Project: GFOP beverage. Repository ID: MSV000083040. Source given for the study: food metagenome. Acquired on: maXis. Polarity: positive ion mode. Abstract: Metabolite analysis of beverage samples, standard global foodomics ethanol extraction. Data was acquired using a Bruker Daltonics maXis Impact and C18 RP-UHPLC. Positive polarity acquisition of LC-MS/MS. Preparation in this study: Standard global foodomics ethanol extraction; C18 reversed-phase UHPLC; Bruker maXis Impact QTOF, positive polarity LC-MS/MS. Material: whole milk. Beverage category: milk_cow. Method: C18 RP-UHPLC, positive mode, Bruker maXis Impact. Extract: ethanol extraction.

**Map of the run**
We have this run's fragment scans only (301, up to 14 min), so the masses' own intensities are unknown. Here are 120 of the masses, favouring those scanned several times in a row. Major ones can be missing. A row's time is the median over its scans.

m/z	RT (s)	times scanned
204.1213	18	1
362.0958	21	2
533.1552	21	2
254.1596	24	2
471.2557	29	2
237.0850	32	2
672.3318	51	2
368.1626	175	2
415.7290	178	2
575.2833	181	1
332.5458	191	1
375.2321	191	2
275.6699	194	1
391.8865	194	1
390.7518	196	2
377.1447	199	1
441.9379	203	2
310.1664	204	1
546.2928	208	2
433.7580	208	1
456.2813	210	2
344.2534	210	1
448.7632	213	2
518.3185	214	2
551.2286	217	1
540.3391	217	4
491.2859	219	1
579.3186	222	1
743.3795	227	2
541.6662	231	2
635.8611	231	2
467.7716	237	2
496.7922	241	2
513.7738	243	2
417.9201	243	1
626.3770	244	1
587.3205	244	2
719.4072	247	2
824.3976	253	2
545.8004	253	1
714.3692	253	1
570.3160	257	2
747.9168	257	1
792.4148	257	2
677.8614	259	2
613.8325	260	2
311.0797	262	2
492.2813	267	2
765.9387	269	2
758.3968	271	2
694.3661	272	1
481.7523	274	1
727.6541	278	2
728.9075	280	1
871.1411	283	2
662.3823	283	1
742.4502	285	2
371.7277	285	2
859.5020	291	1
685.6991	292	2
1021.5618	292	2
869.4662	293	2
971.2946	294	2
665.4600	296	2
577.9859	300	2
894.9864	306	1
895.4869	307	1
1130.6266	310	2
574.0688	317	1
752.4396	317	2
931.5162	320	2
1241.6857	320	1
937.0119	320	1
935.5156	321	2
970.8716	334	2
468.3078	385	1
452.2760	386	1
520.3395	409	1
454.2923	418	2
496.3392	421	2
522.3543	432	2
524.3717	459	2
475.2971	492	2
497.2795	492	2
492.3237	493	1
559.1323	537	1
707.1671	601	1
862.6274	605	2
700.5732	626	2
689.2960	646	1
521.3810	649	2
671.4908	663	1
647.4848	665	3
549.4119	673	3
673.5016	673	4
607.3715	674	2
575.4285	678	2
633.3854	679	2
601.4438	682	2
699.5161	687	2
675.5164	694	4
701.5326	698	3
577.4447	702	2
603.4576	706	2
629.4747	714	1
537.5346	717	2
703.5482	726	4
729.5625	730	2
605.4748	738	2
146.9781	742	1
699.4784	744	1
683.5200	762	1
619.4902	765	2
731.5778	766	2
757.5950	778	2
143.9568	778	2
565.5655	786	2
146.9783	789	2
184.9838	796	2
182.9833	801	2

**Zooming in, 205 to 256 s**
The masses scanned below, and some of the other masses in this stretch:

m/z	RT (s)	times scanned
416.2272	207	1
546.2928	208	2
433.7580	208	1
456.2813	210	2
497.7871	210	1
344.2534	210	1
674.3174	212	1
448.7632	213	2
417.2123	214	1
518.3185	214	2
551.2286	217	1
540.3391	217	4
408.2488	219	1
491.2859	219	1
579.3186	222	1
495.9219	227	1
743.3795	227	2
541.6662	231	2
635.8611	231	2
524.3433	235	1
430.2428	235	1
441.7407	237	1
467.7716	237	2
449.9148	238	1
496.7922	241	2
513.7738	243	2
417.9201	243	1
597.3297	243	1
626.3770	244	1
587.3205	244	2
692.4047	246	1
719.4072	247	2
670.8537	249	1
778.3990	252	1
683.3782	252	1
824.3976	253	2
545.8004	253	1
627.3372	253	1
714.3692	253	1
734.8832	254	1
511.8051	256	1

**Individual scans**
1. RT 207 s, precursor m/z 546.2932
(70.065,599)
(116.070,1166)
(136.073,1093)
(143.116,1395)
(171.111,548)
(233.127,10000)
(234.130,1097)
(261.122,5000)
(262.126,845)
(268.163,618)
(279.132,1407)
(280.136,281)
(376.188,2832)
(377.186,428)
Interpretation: Tentatively CC(N)C(=O)NC(C(=O)N1CCCC1C(=O)NC(Cc1ccc(O)cc1)C(=O)N1CCCC1C(=O)O)C(C)C or a related isomer (C27H39N5O7, [M+H]+). Likely class: Polypeptides.
Assigned peaks:
  376.188 C24H26NO3+
  279.132 C14H19N2O4+
  268.163 C13H22N3O3+
  261.122 C14H17N2O3+
  233.127 C13H17N2O2+
  171.111 C8H15N2O2+
  143.116 C7H15N2O+
  136.073 C6H8N4+•
  116.070 C5H10NO2+
  70.065 C4H8N+

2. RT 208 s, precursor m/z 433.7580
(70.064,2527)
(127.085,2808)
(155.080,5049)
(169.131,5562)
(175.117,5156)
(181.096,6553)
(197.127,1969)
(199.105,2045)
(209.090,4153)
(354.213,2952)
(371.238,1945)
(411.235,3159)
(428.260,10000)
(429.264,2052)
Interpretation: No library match. Formula: undetermined. Small ions: 70.064 C4H8N+.

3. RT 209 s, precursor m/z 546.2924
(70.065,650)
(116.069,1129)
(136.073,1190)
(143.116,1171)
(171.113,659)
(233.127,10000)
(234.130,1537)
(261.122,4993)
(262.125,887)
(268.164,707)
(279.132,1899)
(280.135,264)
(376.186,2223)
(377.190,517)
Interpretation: Tentatively CC(N)C(=O)NC(C(=O)N1CCCC1C(=O)NC(Cc1ccc(O)cc1)C(=O)N1CCCC1C(=O)O)C(C)C or a related isomer (C27H39N5O7, [M+H]+).
Assigned peaks:
  279.132 C14H19N2O4+
  268.164 C13H22N3O3+
  261.122 C14H17N2O3+
  233.127 C13H17N2O2+
  171.113 C8H15N2O2+
  136.073 C6H8N4+•
  116.069 C5H10NO2+
  70.065 C4H8N+

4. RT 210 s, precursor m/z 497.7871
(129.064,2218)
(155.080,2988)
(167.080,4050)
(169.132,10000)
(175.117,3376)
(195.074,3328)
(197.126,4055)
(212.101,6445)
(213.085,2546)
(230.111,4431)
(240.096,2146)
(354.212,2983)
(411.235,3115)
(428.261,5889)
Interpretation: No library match. Formula: undetermined.

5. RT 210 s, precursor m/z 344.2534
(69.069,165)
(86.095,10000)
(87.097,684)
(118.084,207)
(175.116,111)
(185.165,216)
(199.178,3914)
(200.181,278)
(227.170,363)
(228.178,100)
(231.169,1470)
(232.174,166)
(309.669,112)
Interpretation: Ion C17H34N3O4+, likely [M+H]+ of C17H33N3O4; structure open.
Structure candidates for C17H33N3O4 [M+H]+, most likely first:
  Ile-Ile-Val, CCC(C)C(N)C(=O)NC(C(=O)NC(C(=O)O)C(C)C)C(C)CC: 0.18
  Leu-Ile-Val, CCC(C)C(NC(=O)C(N)CC(C)C)C(=O)NC(C(=O)O)C(C)C: 0.07
  Ile-Leu-Val, CCC(C)C(N)C(=O)NC(CC(C)C)C(=O)NC(C(=O)O)C(C)C: 0.07
  Leu-Leu-Val, CC(C)CC(N)C(=O)NC(CC(C)C)C(=O)NC(C(=O)O)C(C)C: 0.05
  something else: 0.63
Assigned peaks:
  231.169 C11H23N2O3+ (loss of C6H11NO)
  199.178 C11H23N2O+ (loss of C6H11NO3)
  86.095 C5H12N+

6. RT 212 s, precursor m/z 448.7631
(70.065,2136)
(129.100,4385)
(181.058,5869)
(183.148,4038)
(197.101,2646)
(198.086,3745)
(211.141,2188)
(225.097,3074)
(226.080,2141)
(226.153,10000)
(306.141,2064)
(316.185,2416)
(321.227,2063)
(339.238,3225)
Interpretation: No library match. Formula: undetermined. Small ions: 70.065 C4H8N+.

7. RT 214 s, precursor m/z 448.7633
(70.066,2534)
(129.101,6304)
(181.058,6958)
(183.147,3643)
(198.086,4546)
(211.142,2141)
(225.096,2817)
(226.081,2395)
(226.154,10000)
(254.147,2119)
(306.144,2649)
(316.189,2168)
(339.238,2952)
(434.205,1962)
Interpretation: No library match. Formula: undetermined. Small ions: 70.066 C4H8N+.

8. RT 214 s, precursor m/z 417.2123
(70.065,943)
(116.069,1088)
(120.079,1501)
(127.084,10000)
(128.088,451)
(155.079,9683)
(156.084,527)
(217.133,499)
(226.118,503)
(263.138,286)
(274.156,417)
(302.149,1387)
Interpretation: Ion formula probably C21H29N4O5+. The call may need more than this one scan.

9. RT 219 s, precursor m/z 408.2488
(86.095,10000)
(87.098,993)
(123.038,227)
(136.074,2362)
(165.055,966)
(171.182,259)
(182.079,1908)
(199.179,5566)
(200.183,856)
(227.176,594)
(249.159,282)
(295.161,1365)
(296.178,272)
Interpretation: Tentatively Ile-Ile-Tyr, CCC(C)C(N)C(=O)NC(C(=O)NC(Cc1ccc(O)cc1)C(=O)O)C(C)CC or a related isomer (C21H33N3O5, [M+H]+).
Structure candidates for C21H33N3O5 [M+H]+, most likely first:
  Ile-Ile-Tyr, CCC(C)C(N)C(=O)NC(C(=O)NC(Cc1ccc(O)cc1)C(=O)O)C(C)CC: 0.14
  Ile-Leu-Tyr, CCC(C)C(N)C(=O)NC(CC(C)C)C(=O)NC(Cc1ccc(O)cc1)C(=O)O: 0.08
  Leu-Leu-Tyr, CC(C)CC(N)C(=O)NC(CC(C)C)C(=O)NC(Cc1ccc(O)cc1)C(=O)O: 0.06
  Leu-Ile-Tyr, CCC(C)C(NC(=O)C(N)CC(C)C)C(=O)NC(Cc1ccc(O)cc1)C(=O)O: 0.06
  something else: 0.66
Assigned peaks:
  295.161 C15H23N2O4+ (loss of C6H11NO)
  199.179 C11H23N2O+
  182.079 C9H12NO3+
  136.074 C8H10NO+
  86.095 C5H12N+

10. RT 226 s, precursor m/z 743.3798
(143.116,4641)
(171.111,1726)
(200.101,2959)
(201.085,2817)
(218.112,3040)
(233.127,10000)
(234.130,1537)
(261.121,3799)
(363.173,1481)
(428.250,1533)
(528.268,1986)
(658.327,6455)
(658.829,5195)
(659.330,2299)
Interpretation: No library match. Formula: undetermined.

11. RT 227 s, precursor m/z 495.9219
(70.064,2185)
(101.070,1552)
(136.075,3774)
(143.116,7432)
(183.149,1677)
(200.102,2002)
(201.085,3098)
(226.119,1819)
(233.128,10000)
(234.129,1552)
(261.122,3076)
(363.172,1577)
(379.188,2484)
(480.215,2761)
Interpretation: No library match. Formula: undetermined. Small ions: 101.070 C4H9N2O+, 70.064 C4H8N+.

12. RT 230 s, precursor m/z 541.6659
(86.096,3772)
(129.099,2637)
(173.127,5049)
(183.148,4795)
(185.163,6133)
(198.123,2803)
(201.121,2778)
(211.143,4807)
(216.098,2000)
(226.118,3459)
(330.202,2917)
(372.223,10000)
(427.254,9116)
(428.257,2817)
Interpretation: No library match. Formula: undetermined. Small ions: 86.096 C5H12N+.

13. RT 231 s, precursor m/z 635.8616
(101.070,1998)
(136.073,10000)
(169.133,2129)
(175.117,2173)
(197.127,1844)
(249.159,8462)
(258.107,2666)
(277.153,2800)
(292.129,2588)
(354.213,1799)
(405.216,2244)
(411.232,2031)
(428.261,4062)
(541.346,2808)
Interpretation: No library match. Formula: undetermined. Small ions: 101.070 C4H9N2O+.

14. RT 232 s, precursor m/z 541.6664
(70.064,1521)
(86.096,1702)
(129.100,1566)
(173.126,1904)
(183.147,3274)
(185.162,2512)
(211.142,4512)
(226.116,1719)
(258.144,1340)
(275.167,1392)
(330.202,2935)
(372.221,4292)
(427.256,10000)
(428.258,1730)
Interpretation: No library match. Formula: undetermined. Small ions: 86.096 C5H12N+, 70.064 C4H8N+.

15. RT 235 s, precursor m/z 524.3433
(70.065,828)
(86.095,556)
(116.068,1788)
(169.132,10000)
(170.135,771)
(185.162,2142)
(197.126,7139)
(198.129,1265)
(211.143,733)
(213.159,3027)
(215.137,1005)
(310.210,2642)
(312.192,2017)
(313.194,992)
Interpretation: Tentatively CC(C)CC(NC(=O)C(N)C(C)C)C(=O)N1CCCC1C(=O)NC(C(=O)N1CCCC1C(=O)O)C(C)C or a related isomer (C26H45N5O6, [M+H]+). Likely class: Polypeptides.
Assigned peaks:
  312.192 C17H28O5+•
  310.210 C16H28N3O3+
  215.137 C10H19N2O3+
  213.159 C11H21N2O2+
  211.143 C11H19N2O2+
  197.126 C10H17N2O2+
  169.132 C9H17N2O+
  70.065 C4H8N+

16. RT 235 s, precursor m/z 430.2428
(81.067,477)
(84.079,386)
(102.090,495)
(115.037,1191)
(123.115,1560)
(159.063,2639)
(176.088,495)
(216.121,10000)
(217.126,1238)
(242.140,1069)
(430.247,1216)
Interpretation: Ion formula probably C21H36NO8+. This scan alone may not settle the call.
Structure candidates for C21H35NO8 [M+H]+, most likely first:
  COC(=O)CCC(=O)OCCN1C(C)(C)CC(OC(=O)CCC(=O)OC)CC1(C)C: 0.27
  CC1(C)CC(OC(=O)CCCC(=O)O)CC(C)(C)N1CCOC(=O)CCCC(=O)O (in silico): 0.03
  something else: 0.70
Assigned peaks:
  216.121 C10H18NO4+
  115.037 C5H7O3+
  102.090 C5H12NO+

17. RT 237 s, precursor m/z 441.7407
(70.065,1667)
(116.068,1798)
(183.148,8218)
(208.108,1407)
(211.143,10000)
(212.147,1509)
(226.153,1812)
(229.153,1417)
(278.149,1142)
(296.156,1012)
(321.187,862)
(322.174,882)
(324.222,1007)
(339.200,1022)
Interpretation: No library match. Formula: undetermined. Small ions: 70.065 C4H8N+.

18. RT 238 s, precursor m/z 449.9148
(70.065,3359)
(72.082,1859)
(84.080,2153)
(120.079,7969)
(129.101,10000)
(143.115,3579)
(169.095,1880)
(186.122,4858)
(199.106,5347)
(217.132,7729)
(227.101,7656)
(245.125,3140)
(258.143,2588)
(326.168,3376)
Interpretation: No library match. Formula: undetermined. Small ions: 84.080 C5H10N+, 70.065 C4H8N+.

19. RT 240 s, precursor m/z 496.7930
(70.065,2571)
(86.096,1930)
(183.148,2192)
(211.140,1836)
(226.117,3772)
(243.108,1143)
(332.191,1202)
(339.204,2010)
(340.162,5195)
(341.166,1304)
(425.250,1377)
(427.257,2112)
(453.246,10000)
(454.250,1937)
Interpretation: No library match. Formula: undetermined. Small ions: 86.096 C5H12N+, 70.065 C4H8N+.

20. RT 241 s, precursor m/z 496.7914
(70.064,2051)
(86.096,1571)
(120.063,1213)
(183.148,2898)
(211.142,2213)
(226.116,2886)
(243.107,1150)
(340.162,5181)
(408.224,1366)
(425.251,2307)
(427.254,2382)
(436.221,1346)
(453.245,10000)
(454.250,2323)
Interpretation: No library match. Formula: undetermined. Small ions: 86.096 C5H12N+, 70.064 C4H8N+.

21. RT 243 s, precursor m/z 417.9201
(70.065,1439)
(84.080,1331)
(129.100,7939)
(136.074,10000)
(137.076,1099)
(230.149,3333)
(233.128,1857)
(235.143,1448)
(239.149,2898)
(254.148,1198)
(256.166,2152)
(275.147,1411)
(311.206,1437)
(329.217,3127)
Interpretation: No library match. Formula: undetermined. Small ions: 84.080 C5H10N+, 70.065 C4H8N+.

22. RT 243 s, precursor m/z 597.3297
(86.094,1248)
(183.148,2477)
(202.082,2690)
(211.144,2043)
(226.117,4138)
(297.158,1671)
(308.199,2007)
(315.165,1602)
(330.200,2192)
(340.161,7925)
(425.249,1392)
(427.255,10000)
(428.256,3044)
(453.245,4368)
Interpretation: Ion C32H45N4O7+, likely [M+H]+ of C32H44N4O7; structure open. This scan alone may not settle the call.
Structure candidates for C32H44N4O7 [M+H]+, most likely first:
  COc1cc(C=CC(=O)NCCCNCCCCN(CCCNC(C)=O)C(=O)C=Cc2ccc(O)c(OC)c2)ccc1O (in silico): 0.06
  COc1cc(C=CC(=O)NCCCNCCCCN(CCCNC(=O)C=Cc2ccc(O)c(OC)c2)C(C)=O)ccc1O (in silico): 0.04
  something else: 0.90
Assigned peaks:
  453.245 C25H33N4O4+ (loss of C7H12O3)
  340.161 C19H22N3O3+
  330.200 C15H28N3O5+
  315.165 C13H23N4O5+
  308.199 C21H26NO+
  297.158 C18H21N2O2+
  226.117 C10H16N3O3+
  211.144 C11H19N2O2+
  202.082 C7H12N3O4+
  183.148 C10H19N2O+

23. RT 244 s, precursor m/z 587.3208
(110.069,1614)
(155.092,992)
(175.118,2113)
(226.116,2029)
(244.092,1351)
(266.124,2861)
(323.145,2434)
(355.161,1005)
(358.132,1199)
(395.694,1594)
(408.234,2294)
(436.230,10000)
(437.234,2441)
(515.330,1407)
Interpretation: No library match. Formula: undetermined.

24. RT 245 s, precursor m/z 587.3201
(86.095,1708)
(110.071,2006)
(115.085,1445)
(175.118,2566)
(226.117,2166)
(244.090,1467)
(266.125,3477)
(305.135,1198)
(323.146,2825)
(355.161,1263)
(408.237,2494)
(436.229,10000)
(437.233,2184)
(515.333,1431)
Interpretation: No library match. Formula: undetermined. Small ions: 115.085 C5H11N2O+, 86.095 C5H12N+.

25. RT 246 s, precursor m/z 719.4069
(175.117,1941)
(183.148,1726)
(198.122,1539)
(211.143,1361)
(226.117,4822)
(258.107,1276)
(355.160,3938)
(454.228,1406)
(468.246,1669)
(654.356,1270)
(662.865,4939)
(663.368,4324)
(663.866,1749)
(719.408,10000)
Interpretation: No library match. Formula: undetermined.

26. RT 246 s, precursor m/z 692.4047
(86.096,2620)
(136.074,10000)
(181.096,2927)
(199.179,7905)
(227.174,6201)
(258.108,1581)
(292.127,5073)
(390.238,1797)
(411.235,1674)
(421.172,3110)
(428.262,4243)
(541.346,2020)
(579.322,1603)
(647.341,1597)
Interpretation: Ion formula probably C30H62NO16+. This scan alone may not settle the call.

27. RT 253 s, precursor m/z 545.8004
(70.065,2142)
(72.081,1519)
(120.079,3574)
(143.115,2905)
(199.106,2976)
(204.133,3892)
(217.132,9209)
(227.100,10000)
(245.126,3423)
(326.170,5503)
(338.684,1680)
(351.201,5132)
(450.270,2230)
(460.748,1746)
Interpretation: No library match. Formula: undetermined. Small ions: 72.081 C4H10N+, 70.065 C4H8N+.

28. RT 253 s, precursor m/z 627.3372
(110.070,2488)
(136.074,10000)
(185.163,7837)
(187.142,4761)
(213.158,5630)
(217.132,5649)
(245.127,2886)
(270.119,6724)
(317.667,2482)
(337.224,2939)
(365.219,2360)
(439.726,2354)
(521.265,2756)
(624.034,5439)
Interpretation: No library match. Formula: undetermined.

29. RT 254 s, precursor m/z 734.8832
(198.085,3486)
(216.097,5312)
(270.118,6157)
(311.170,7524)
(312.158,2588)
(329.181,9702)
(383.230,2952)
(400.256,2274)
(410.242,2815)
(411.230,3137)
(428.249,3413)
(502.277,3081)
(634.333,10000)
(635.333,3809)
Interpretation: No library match. Formula: undetermined.

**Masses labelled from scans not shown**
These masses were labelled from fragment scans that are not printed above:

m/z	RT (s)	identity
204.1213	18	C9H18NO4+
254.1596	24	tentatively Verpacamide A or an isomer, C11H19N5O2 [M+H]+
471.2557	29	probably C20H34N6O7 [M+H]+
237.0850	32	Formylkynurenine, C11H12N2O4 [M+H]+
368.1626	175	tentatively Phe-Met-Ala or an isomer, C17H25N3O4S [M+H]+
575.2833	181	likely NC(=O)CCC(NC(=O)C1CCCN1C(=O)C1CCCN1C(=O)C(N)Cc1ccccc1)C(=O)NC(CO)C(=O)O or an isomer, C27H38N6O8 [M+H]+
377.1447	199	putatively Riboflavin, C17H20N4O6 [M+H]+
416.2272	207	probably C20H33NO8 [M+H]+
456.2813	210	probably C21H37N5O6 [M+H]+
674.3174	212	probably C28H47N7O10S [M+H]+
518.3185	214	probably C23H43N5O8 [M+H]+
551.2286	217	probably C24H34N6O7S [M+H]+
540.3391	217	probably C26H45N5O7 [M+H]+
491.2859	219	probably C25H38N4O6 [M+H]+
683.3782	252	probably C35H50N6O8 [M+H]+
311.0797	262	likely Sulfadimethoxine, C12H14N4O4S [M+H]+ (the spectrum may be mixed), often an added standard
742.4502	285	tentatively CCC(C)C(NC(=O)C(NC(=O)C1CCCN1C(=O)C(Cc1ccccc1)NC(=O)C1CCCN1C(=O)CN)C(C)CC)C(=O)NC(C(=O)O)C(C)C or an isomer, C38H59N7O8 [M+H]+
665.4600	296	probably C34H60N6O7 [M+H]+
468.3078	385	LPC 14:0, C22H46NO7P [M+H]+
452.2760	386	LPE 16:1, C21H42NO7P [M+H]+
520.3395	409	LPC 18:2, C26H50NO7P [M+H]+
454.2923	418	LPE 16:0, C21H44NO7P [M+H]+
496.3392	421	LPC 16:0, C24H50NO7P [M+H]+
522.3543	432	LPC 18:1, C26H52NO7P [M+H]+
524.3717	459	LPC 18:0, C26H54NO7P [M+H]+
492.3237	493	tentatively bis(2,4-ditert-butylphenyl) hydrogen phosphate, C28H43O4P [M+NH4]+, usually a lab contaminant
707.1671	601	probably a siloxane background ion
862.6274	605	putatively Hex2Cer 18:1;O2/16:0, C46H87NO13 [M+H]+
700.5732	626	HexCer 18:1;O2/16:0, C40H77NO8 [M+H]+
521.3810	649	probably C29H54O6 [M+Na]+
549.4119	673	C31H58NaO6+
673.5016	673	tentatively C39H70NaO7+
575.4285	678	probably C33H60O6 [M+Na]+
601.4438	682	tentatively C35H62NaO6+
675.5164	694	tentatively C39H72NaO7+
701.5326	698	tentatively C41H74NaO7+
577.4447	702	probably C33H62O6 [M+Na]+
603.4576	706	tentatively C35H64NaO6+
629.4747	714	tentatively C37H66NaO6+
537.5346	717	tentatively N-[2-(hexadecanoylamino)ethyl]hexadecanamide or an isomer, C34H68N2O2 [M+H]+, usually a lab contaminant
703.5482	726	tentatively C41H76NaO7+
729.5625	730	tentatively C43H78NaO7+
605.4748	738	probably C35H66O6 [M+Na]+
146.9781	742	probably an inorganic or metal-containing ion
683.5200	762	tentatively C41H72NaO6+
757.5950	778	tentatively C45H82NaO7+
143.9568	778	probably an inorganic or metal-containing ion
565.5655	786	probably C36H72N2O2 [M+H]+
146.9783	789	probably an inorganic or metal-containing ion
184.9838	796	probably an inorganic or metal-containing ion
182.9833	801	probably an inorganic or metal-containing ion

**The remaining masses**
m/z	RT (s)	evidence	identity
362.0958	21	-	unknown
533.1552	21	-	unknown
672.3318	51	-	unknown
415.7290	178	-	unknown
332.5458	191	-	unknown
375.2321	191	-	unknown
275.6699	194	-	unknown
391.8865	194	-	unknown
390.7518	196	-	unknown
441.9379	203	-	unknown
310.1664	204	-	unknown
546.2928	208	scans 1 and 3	tentatively CC(N)C(=O)NC(C(=O)N1CCCC1C(=O)NC(Cc1ccc(O)cc1)C(=O)N1CCCC1C(=O)O)C(C)C or an isomer, C27H39N5O7 [M+H]+
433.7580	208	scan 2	unknown
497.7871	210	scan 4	unknown
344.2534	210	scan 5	probably C17H33N3O4 [M+H]+
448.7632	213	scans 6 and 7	unknown
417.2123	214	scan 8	tentatively C21H29N4O5+
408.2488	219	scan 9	tentatively Ile-Ile-Tyr or an isomer, C21H33N3O5 [M+H]+
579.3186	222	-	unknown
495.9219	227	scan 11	unknown
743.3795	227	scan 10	unknown
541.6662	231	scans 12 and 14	unknown
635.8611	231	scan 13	unknown
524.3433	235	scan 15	tentatively CC(C)CC(NC(=O)C(N)C(C)C)C(=O)N1CCCC1C(=O)NC(C(=O)N1CCCC1C(=O)O)C(C)C or an isomer, C26H45N5O6 [M+H]+
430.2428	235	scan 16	tentatively C21H36NO8+
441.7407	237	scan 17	unknown
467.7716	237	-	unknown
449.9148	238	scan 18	unknown
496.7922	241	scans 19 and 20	unknown
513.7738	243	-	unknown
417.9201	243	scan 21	unknown
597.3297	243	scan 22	probably C32H44N4O7 [M+H]+
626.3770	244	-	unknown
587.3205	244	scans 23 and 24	unknown
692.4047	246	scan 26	tentatively C30H62NO16+
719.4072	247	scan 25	unknown
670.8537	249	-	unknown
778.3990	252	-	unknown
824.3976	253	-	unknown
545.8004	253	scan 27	unknown
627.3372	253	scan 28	unknown
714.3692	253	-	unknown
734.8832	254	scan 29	unknown
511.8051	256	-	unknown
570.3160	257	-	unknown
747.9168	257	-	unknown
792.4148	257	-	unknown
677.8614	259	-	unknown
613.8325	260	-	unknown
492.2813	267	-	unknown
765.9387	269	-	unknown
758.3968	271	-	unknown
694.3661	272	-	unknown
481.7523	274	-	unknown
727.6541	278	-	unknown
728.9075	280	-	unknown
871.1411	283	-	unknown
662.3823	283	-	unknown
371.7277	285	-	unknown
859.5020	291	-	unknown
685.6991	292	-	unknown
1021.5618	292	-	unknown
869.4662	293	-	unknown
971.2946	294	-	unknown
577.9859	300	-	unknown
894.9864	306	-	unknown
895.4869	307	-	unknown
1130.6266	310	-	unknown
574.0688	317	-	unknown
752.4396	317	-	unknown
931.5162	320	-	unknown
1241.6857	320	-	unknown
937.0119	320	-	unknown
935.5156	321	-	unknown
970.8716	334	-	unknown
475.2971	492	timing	probably [M+H]+ of the molecule that gives 492.3237 (C28H43O4P), usually a lab contaminant
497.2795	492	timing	probably [M+Na]+ of the molecule that gives 492.3237 (C28H43O4P), usually a lab contaminant
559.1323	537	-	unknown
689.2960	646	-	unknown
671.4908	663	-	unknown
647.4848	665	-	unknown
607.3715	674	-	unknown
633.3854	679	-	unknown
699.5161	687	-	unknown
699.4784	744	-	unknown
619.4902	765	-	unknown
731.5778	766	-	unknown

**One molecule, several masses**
- At 493 s, 3 masses probably come from one molecule, tentatively bis(2,4-ditert-butylphenyl) hydrogen phosphate (C28H43O4P), usually a lab contaminant: 492.3237 [M+NH4]+, 475.2971 [M+H]+ and 497.2795 [M+Na]+.